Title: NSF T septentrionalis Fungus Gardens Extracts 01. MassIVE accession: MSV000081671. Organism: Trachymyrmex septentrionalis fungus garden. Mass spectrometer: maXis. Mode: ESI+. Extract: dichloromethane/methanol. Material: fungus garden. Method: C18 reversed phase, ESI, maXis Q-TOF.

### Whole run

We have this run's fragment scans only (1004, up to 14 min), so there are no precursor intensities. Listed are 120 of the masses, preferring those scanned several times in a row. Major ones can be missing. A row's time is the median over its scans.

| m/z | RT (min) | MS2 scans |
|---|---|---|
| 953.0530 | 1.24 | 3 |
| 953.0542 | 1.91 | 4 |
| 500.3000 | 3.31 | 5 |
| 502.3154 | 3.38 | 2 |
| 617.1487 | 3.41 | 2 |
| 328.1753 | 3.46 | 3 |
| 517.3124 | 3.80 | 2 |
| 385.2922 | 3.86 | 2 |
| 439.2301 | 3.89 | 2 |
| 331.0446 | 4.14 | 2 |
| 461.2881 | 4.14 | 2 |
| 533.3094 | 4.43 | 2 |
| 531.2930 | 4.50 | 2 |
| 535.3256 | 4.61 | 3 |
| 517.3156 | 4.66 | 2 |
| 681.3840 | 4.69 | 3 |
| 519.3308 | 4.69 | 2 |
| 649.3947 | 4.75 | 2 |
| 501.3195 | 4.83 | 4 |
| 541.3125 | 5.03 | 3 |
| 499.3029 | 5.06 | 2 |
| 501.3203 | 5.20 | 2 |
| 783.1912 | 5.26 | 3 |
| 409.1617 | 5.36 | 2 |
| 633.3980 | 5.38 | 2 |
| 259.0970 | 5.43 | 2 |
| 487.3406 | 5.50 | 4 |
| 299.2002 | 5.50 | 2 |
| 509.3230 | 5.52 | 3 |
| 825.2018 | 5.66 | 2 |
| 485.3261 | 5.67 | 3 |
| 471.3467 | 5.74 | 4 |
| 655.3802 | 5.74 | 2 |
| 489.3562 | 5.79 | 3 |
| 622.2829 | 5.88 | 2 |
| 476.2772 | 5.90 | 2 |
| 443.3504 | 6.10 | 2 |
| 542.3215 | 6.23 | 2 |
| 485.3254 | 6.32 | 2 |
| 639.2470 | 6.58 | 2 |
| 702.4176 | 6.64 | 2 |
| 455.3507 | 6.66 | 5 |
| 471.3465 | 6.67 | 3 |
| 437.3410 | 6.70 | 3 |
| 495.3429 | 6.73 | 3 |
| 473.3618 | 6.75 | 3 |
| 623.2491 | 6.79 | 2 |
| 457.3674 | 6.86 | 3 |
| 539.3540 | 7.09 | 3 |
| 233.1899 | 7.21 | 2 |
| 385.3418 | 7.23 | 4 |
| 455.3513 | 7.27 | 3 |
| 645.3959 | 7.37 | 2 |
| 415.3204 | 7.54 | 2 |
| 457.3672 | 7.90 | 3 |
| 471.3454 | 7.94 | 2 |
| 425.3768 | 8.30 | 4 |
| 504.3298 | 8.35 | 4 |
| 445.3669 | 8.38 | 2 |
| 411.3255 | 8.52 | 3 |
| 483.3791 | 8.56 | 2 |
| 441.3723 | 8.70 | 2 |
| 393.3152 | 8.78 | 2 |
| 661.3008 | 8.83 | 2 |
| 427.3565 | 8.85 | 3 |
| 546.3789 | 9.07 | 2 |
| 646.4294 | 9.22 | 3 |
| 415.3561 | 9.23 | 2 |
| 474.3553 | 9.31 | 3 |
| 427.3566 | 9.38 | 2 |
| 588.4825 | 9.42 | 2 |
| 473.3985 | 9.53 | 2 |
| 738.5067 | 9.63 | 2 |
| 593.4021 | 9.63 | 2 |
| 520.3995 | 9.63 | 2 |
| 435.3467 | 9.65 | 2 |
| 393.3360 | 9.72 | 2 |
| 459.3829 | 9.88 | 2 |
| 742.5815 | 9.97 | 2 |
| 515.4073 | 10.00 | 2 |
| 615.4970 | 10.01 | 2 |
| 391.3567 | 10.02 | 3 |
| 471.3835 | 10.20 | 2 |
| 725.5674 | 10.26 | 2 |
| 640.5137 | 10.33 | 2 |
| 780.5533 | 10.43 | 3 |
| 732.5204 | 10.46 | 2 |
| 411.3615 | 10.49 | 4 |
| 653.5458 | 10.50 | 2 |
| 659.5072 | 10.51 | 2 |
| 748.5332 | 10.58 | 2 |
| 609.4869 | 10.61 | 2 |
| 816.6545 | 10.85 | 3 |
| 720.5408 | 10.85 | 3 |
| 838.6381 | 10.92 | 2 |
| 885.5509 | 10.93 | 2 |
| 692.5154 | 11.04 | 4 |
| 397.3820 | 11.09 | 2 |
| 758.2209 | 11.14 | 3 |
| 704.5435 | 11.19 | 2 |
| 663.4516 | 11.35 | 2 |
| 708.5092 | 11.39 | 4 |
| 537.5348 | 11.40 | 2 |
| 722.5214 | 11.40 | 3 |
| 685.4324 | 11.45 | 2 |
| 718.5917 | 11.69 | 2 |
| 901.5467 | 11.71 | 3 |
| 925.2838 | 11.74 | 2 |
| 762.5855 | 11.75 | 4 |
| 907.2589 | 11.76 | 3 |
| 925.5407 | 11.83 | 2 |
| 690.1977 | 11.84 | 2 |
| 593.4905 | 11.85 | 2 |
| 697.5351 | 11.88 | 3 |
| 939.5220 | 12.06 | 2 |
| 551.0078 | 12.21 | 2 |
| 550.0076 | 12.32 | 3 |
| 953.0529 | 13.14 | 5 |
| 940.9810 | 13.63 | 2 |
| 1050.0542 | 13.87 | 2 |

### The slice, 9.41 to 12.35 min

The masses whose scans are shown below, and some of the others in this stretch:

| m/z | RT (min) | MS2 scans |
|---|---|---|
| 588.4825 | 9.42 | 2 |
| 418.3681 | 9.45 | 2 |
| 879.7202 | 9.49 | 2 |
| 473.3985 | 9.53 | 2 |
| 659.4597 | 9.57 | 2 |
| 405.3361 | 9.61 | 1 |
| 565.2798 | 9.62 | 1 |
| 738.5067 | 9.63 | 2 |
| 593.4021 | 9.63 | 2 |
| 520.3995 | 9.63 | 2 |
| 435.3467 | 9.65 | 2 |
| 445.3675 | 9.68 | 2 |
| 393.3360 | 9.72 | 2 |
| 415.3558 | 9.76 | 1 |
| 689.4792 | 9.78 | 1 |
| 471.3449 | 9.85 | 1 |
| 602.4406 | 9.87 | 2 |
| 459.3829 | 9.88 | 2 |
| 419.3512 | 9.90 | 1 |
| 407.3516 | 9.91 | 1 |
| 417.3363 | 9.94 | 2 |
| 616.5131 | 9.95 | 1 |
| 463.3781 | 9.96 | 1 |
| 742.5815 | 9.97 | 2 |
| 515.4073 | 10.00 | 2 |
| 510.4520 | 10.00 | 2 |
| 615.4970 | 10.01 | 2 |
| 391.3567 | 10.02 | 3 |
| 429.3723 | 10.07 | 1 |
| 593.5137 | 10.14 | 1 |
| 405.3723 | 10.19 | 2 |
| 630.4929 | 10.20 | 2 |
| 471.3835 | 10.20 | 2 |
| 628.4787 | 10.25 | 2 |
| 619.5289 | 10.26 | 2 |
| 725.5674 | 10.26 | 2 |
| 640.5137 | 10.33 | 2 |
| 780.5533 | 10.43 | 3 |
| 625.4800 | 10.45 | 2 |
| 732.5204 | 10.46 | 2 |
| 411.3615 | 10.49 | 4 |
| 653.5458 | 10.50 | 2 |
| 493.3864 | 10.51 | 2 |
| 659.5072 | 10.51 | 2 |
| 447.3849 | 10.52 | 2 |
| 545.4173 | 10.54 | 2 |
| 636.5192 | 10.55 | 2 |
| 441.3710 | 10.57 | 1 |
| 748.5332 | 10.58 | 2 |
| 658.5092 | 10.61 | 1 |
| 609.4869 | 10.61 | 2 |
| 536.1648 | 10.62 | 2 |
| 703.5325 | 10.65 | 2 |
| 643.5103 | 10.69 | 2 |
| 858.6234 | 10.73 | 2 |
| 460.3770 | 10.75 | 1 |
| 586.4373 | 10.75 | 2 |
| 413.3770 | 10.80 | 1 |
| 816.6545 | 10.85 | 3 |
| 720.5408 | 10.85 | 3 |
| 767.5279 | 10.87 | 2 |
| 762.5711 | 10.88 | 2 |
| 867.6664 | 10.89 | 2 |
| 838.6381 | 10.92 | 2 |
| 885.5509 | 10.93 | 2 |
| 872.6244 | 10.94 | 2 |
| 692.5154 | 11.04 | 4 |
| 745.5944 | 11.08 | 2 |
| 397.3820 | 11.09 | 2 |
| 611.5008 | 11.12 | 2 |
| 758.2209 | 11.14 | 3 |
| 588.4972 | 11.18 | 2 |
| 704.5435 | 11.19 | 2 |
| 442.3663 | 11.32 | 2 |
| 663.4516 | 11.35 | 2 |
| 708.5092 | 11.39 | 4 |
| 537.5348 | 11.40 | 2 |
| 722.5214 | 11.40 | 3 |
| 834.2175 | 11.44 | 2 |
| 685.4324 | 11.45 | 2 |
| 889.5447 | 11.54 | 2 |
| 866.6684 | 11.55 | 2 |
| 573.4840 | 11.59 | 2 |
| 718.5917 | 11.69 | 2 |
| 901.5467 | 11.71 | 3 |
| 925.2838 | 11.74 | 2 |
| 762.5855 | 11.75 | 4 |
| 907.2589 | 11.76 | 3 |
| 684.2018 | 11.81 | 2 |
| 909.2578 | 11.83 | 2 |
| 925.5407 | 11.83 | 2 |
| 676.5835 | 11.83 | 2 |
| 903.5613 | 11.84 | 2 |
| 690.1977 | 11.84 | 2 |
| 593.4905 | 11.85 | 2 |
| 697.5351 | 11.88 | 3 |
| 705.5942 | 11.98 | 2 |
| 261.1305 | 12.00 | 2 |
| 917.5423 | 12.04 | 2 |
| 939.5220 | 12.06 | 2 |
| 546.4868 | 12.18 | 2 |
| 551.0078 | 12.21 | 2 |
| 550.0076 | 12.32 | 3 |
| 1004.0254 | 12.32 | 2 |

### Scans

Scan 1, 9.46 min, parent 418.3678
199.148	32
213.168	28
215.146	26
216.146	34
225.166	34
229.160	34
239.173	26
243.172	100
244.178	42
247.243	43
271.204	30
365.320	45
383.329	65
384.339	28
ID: Best ion formula, uncertain: C27H48NO2+. Much of the strong signal is not assigned to this ion.

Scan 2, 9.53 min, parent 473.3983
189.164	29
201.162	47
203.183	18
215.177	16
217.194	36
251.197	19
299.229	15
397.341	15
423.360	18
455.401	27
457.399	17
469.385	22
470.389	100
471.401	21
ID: Best ion formula, uncertain: C31H53O3+. Much of the strong signal is not assigned to this ion.

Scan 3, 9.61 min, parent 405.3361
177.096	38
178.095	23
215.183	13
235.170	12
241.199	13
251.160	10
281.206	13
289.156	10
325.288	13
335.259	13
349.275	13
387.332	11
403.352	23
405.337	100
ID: Best ion formula, uncertain: C26H45O3+.

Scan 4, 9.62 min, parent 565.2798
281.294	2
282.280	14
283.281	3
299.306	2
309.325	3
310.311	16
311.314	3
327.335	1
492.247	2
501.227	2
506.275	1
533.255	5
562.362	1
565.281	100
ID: Ion C34H37N4O4+, likely [M+H]+ of C34H36N4O4; structure open.

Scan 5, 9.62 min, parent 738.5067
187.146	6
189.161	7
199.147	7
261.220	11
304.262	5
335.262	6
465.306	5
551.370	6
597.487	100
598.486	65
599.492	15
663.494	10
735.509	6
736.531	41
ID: Level 3: PE 36:5 | C41H72NO8P | [M+H]+.
Peaks: 597.487 C39H65O4+ loss of C2H8NO4P; 551.370 C28H56O8P+ loss of C13H17N; 304.262 C20H34NO+; 261.220 C18H29O+; 199.147 C15H19+

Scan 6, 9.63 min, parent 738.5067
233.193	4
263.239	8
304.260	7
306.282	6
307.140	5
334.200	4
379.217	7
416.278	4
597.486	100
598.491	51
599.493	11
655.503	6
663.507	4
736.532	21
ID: phosphatidylethanolamine; PE 36:5; C41H72NO8P; [M+H]+. Sum composition; the individual chains are not resolved.
Peaks: 655.503 C38H72O6P+ loss of C3HNO2; 597.486 C39H65O4+ loss of C2H8NO4P

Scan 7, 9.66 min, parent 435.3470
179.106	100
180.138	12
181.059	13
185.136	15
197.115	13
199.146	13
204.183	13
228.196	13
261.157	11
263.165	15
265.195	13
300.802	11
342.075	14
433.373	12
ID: Best ion formula, uncertain: C27H47O4+. Much of the strong signal is not assigned to this ion.

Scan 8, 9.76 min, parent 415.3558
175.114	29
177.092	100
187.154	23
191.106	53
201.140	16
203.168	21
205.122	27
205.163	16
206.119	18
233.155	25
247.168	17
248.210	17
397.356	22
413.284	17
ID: Best ion formula, uncertain: C28H47O2+.

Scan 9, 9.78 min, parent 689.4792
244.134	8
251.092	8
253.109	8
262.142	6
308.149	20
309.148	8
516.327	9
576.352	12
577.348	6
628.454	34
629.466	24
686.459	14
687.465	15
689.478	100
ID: Best ion formula, uncertain: C38H67NNaO8+. What was isolated is the M+1 isotope of that ion.

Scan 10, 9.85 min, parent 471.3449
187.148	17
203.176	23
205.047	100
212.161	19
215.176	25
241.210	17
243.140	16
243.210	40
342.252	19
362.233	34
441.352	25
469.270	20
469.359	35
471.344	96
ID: Best ion formula, uncertain: C28H48NaO4+.

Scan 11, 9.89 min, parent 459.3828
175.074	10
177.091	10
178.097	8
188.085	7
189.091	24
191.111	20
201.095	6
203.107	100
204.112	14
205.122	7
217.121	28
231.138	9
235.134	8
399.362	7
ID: Ion formula C30H51O3+; adduct and structure open.
Peaks: 399.362 C28H47O+ loss of C2H4O2; 235.134 C14H19O3+; 231.138 C15H19O2+; 217.121 C14H17O2+; 205.122 C13H17O2+; 203.107 C13H15O2+; 189.091 C12H13O2+; 177.091 C11H13O2+

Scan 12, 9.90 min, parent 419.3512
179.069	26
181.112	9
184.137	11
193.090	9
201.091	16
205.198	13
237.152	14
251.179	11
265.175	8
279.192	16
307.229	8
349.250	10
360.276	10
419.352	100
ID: Best ion formula, uncertain: C27H47O3+. A better scan would help confirm this.

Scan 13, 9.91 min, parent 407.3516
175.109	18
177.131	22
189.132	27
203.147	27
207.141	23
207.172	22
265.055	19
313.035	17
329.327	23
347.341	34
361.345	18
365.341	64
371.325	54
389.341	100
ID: Ion formula C26H47O3+; adduct and structure open. Much of the strong signal is not assigned to this ion.

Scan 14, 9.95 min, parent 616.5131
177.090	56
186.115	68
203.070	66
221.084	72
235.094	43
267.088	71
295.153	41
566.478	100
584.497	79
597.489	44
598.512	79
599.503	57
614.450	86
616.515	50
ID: Best ion formula, uncertain: C35H70NO7+. A better scan would help confirm this.

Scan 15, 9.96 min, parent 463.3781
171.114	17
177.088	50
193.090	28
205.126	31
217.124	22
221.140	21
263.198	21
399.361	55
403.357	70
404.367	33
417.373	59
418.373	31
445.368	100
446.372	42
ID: Ion formula C29H51O4+; adduct and structure open.

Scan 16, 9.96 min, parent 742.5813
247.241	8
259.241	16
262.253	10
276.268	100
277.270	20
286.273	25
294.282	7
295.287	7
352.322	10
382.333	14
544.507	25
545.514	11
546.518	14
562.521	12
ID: Lipid HexCer 36:2;O3 (C42H79NO9, [M+H]+); chains and positions are not fixed.
Peaks: 562.521 C36H68NO3+ loss of C6H12O6; 545.514 C33H69O5+ loss of C9H11NO4; 544.507 C36H66NO2+ loss of C6H14O7; 382.333 C23H44NO3+; 352.322 C22H42NO2+; 286.273 C17H36NO2+; 276.268 C19H34N+; 262.253 C18H32N+; 259.241 C19H31+

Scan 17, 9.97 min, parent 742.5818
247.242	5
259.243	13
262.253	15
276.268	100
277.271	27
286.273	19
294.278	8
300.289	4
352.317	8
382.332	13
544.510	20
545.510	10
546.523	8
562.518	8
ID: Lipid HexCer 36:2;O3 (C42H79NO9, [M+H]+); chains and positions are not fixed.
Peaks: 562.518 C36H68NO3+ loss of C6H12O6; 546.523 C36H68NO2+ loss of C6H12O7; 545.510 C40H65+; 544.510 C36H66NO2+ loss of C6H14O7; 382.332 C23H44NO3+; 300.289 C18H38NO2+; 294.278 C19H36NO+; 286.273 C17H36NO2+; 276.268 C19H34N+; 262.253 C18H32N+; 259.243 C19H31+; 247.242 C18H31+

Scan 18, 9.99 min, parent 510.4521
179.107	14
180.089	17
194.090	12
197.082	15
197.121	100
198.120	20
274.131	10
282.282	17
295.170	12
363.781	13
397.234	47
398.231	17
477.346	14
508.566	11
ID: Best ion formula, uncertain: C31H60NO4+. A better scan would help confirm this.

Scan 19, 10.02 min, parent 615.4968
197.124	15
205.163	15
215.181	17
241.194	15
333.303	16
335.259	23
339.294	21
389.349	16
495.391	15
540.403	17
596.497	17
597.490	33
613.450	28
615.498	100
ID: Ion formula C39H67O5+; adduct and structure open. A better scan would help confirm this. Much of the strong signal is not assigned to this ion.

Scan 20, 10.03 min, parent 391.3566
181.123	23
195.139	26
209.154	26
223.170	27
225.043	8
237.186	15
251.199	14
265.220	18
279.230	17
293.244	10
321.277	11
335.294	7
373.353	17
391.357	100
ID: Best ion formula, uncertain: C26H47O2+.

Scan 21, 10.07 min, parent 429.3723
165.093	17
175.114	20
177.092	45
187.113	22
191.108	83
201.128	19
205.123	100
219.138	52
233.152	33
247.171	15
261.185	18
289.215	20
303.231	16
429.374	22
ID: Ion formula C29H49O2+; adduct and structure open.
Possible structures (probability): Cc1c(C)c2c(c(C)c1O)C=CC(C)(CCCC(C)CCCC(C)CCCC(C)C)O2 as [M+H]+ (0.14); Tocopherylquinone, CC1=C(C)C(=O)C(CCC(C)(O)CCCC(C)CCCC(C)CCCC(C)C)=C(C)C1=O as [M+H-H2O]+ (0.04); none of these (0.82)
Peaks: 429.374 C29H49O2+ precursor; 303.231 C20H31O2+ loss of C9H18; 289.215 C19H29O2+ loss of C10H20; 261.185 C17H25O2+ loss of C12H24; 233.152 C15H21O2+ loss of C14H28; 219.138 C14H19O2+; 205.123 C13H17O2+; 201.128 C14H17O+; 187.113 C13H15O+; 177.092 C11H13O2+

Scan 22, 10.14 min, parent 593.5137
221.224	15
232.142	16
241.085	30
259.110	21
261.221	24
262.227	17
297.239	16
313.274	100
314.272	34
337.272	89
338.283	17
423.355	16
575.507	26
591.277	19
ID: Ion formula C37H69O5+; adduct and structure open.

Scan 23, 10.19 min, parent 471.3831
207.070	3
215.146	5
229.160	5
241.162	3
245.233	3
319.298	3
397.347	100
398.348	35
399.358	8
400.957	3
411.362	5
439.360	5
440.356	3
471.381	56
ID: Best ion formula, uncertain: C31H51O3+. A better scan would help confirm this.
Peaks: 471.381 C31H51O3+ precursor; 411.362 C29H47O+ loss of C2H4O2; 397.347 C28H45O+ loss of C3H6O2

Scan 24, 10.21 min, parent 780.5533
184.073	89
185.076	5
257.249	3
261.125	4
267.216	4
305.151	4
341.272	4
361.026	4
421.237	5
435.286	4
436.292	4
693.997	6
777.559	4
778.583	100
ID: Level 3: PC 36:5 | C44H78NO8P | [M+H]+. Sum composition; the individual chains are not resolved.
Peaks: 421.237 C27H33O4+; 184.073 C5H15NO4P+

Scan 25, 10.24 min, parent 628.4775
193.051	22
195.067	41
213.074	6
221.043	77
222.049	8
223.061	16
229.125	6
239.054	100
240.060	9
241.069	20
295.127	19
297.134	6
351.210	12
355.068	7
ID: Best ion formula, uncertain: C35H66NO8+. Another ion of the same compound would help confirm this.
Peaks: 241.069 C11H13O6+; 239.054 C11H11O6+; 221.043 C11H9O5+

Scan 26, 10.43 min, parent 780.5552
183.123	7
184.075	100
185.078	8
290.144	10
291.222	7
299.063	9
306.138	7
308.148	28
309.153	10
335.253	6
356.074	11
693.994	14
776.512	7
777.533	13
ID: [M+H]+ of PC 36:5, C44H78NO8P (rule-based lipid annotation). Only the total of carbons and double bonds is known.
Peaks: 308.148 C16H22NO5+

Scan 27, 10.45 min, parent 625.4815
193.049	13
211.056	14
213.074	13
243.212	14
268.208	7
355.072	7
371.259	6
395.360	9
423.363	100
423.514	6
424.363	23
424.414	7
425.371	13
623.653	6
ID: Ion formula C40H65O5+; adduct and structure open. Likely class: Prenol lipids.
Peaks: 423.363 C30H47O+; 371.259 C24H35O3+; 193.049 C10H9O4+

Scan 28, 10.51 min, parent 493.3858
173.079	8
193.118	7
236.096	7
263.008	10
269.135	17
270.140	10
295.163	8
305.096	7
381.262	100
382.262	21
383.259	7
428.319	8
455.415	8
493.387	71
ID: Best ion formula, uncertain: C28H54NaO5+.
Peaks: 493.387 C28H54NaO5+ precursor; 381.262 C20H38NaO5+ loss of C8H16; 269.135 C12H22NaO5+; 173.079 C6H14NaO4+

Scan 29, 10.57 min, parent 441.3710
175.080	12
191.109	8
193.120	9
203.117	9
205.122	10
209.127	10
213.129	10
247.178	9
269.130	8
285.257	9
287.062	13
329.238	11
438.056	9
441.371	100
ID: Best ion formula, uncertain: C30H49O2+. A better scan would help confirm this.

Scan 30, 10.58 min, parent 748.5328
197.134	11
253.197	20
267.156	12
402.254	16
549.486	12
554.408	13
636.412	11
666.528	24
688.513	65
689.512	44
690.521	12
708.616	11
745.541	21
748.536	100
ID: Best ion formula, uncertain: C41H75NNaO9+. Another ion of the same compound would help confirm this.

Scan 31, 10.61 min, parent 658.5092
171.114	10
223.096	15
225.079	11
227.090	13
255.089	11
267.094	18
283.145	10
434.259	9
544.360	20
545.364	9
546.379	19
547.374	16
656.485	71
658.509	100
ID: Best ion formula, uncertain: C39H70NaO6+. What was isolated is the M+1 isotope of that ion.

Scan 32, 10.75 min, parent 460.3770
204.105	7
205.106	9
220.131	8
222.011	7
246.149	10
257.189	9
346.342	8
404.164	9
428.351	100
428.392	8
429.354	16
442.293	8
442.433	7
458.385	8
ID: Best ion formula, uncertain: C29H50NO3+.
Peaks: 428.351 C28H46NO2+ loss of CH4O; 257.189 C18H25O+; 246.149 C15H20NO2+

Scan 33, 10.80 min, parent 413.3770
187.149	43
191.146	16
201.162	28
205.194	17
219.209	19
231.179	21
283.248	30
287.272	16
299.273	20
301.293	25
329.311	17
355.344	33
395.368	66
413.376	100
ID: Ion formula C29H49O+; adduct and structure open.

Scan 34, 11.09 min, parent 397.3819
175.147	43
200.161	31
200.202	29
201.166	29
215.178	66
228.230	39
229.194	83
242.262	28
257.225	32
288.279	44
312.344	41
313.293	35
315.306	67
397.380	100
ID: Best ion formula, uncertain: C29H49+. A better scan would help confirm this.

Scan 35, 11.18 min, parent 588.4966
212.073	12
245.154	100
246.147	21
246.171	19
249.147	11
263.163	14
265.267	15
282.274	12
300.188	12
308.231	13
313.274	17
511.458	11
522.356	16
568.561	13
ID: Best ion formula, uncertain: C37H66NO4+.

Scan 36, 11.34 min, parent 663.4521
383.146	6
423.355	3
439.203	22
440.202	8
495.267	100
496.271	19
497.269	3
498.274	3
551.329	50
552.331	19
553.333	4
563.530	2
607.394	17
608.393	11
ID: [M+H]+ of Tris(2,4-di-tert-butylphenyl)phosphate (C42H63O4P); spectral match. CC(C)(C)c1ccc(OP(=O)(Oc2ccc(C(C)(C)C)cc2C(C)(C)C)Oc2ccc(C(C)(C)C)cc2C(C)(C)C)c(C(C)(C)C)c1. (Organic phosphoric acids and derivatives).
Peaks: 551.329 C34H48O4P+ loss of C8H16; 495.267 C30H40O4P+ loss of C12H24; 439.203 C26H32O4P+

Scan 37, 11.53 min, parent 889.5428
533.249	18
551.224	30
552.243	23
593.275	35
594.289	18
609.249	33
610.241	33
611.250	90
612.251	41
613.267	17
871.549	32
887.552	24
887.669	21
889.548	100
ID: Best ion formula, uncertain: C54H73N4O7+. A better scan would help confirm this.

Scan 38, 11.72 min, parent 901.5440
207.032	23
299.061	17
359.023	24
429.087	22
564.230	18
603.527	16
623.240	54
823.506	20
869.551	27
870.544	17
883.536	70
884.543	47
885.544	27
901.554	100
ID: Mass differences fit H2O to 883.536.

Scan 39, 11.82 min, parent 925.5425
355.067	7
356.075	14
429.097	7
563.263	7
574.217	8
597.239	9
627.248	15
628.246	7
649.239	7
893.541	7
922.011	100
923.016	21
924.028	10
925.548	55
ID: Best ion formula, uncertain: C55H74N4NaO7+. A better scan would help confirm this. Much of the strong signal is not assigned to this ion.

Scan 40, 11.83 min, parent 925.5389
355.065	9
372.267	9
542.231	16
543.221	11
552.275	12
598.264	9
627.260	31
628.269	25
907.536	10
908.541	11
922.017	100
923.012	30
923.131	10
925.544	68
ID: Best ion formula, uncertain: C55H74N4NaO7+. A better scan would help confirm this.

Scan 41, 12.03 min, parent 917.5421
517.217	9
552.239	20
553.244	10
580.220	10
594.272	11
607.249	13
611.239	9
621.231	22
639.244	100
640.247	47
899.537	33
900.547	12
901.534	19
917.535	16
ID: Best ion formula, uncertain: C55H73N4O8+.
Peaks: 917.535 C55H73N4O8+ precursor; 639.244 C35H35N4O8+; 621.231 C35H33N4O7+; 611.239 C35H35N2O8+; 594.272 C36H38N2O6+•; 552.239 C34H34NO6+

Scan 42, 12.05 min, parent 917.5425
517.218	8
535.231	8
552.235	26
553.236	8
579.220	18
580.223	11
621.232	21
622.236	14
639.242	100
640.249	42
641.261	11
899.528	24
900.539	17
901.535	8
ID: Best ion formula, uncertain: C55H73N4O8+.
Peaks: 900.539 C55H72N4O7+•; 899.528 C55H71N4O7+ loss of H2O; 641.261 C35H37N4O8+; 639.242 C35H35N4O8+; 621.232 C35H33N4O7+; 552.235 C29H34N3O8+

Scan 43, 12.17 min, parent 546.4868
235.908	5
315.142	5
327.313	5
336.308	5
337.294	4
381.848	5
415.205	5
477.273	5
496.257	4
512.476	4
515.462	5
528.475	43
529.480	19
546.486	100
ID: Best ion formula, uncertain: C35H64NO3+.

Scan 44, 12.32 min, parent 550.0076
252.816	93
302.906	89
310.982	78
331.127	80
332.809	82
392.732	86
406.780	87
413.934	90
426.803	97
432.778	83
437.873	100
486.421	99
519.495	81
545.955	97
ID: Reads as inorganic or metal-containing ion.

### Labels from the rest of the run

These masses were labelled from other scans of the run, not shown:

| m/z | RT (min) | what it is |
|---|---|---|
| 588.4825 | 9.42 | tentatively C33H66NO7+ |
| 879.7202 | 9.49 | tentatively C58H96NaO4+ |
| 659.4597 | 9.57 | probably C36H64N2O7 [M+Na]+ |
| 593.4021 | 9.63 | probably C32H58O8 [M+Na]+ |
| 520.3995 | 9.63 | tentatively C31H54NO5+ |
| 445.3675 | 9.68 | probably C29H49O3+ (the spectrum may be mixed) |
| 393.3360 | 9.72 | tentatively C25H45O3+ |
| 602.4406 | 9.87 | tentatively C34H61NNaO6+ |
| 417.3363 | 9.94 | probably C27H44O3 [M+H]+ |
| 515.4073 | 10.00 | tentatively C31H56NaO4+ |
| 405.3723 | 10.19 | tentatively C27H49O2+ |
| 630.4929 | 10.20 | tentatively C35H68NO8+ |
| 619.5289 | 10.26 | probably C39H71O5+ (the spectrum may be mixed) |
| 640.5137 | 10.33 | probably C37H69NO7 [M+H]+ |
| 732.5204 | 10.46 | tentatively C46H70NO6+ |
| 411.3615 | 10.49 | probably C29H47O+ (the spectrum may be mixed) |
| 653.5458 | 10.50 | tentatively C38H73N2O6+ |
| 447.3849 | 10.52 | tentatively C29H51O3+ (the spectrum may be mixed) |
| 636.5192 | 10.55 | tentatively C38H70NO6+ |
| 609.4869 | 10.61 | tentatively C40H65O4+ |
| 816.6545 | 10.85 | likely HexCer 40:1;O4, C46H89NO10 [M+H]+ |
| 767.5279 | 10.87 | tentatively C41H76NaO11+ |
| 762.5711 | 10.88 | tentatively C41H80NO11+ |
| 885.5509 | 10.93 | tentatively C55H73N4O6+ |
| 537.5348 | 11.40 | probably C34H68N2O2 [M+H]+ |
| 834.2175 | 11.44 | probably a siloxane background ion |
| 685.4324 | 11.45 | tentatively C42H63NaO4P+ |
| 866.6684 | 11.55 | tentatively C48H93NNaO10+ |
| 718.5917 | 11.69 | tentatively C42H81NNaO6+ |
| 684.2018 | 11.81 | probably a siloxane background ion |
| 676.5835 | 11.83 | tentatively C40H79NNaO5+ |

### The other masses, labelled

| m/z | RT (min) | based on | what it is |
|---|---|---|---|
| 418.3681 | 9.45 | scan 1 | tentatively C27H48NO2+ (the spectrum may be mixed) |
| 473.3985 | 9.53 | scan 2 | tentatively C31H53O3+ (the spectrum may be mixed) |
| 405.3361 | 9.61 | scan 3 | tentatively C26H45O3+ |
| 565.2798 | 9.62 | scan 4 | probably C34H36N4O4 [M+H]+ |
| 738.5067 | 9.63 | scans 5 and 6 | PE 36:5, C41H72NO8P [M+H]+ |
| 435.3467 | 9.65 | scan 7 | tentatively C27H47O4+ (the spectrum may be mixed) |
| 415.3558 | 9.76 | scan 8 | tentatively C28H47O2+ |
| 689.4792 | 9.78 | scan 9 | perhaps an isotope peak of C38H67NNaO8+ |
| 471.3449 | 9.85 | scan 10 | tentatively C28H48NaO4+ |
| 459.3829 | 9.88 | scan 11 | C30H51O3+ |
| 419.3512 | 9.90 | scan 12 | tentatively C27H47O3+ |
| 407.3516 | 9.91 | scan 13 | probably C26H47O3+ (the spectrum may be mixed) |
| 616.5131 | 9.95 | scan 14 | tentatively C35H70NO7+ |
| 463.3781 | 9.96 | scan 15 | probably C29H51O4+ |
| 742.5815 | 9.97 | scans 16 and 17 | HexCer 36:2;O3, C42H79NO9 [M+H]+ |
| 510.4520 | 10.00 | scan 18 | tentatively C31H60NO4+ |
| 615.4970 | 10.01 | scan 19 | probably C39H67O5+ (the spectrum may be mixed) |
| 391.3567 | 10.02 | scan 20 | tentatively C26H47O2+ |
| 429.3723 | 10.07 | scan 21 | C29H49O2+ |
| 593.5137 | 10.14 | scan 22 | probably C37H69O5+ |
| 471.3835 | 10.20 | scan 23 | tentatively C31H51O3+ |
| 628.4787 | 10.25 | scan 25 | tentatively C35H66NO8+ |
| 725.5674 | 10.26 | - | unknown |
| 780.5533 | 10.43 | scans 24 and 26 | PC 36:5, C44H78NO8P [M+H]+ |
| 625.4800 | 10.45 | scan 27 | C40H65O5+ |
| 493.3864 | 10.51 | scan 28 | tentatively C28H54NaO5+ |
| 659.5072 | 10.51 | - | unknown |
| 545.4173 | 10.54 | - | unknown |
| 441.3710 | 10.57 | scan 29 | tentatively C30H49O2+ |
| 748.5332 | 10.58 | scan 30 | tentatively C41H75NNaO9+ |
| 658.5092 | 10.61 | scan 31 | perhaps an isotope peak of C39H70NaO6+ |
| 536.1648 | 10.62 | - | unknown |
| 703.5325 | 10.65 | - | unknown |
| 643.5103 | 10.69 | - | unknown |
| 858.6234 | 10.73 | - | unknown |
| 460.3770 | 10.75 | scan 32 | tentatively C29H50NO3+ |
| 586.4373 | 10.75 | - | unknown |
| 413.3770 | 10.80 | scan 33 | probably C29H49O+ |
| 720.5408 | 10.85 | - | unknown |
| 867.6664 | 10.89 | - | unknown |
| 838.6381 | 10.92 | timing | probably [M+Na]+ of the molecule that gives 816.6545 (likely HexCer 40:1;O4) |
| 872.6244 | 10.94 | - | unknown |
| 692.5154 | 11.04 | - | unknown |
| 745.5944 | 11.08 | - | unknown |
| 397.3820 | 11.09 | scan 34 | tentatively C29H49+ |
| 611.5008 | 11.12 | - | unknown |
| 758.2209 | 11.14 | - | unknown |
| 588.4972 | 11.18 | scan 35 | tentatively C37H66NO4+ |
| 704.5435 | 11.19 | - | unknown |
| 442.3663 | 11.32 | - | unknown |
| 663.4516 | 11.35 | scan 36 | putatively Tris(2,4-di-tert-butylphenyl)phosphate, C42H63O4P [M+H]+, usually a lab contaminant |
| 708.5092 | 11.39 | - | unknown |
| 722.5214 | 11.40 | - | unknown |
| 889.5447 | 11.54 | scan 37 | tentatively C54H73N4O7+ |
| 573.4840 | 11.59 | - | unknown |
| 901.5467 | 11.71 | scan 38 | unknown |
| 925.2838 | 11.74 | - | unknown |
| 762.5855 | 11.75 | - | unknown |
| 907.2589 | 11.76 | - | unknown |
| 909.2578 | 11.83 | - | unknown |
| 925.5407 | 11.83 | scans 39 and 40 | tentatively C55H74N4NaO7+ (the spectrum may be mixed) |
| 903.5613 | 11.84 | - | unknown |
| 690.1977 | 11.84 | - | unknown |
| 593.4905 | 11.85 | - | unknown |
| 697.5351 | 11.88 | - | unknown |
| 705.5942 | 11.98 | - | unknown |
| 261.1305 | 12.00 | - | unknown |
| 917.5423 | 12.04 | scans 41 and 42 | tentatively C55H73N4O8+ |
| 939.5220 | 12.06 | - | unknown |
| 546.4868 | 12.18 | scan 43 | tentatively C35H64NO3+ |
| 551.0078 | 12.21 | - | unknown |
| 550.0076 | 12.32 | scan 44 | probably an inorganic or metal-containing ion |
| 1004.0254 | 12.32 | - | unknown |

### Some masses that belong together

- At 10.85 min, 2 masses probably come from one molecule, likely HexCer 40:1;O4 (C46H89NO10): 816.6545 [M+H]+ and 838.6381 [M+Na]+.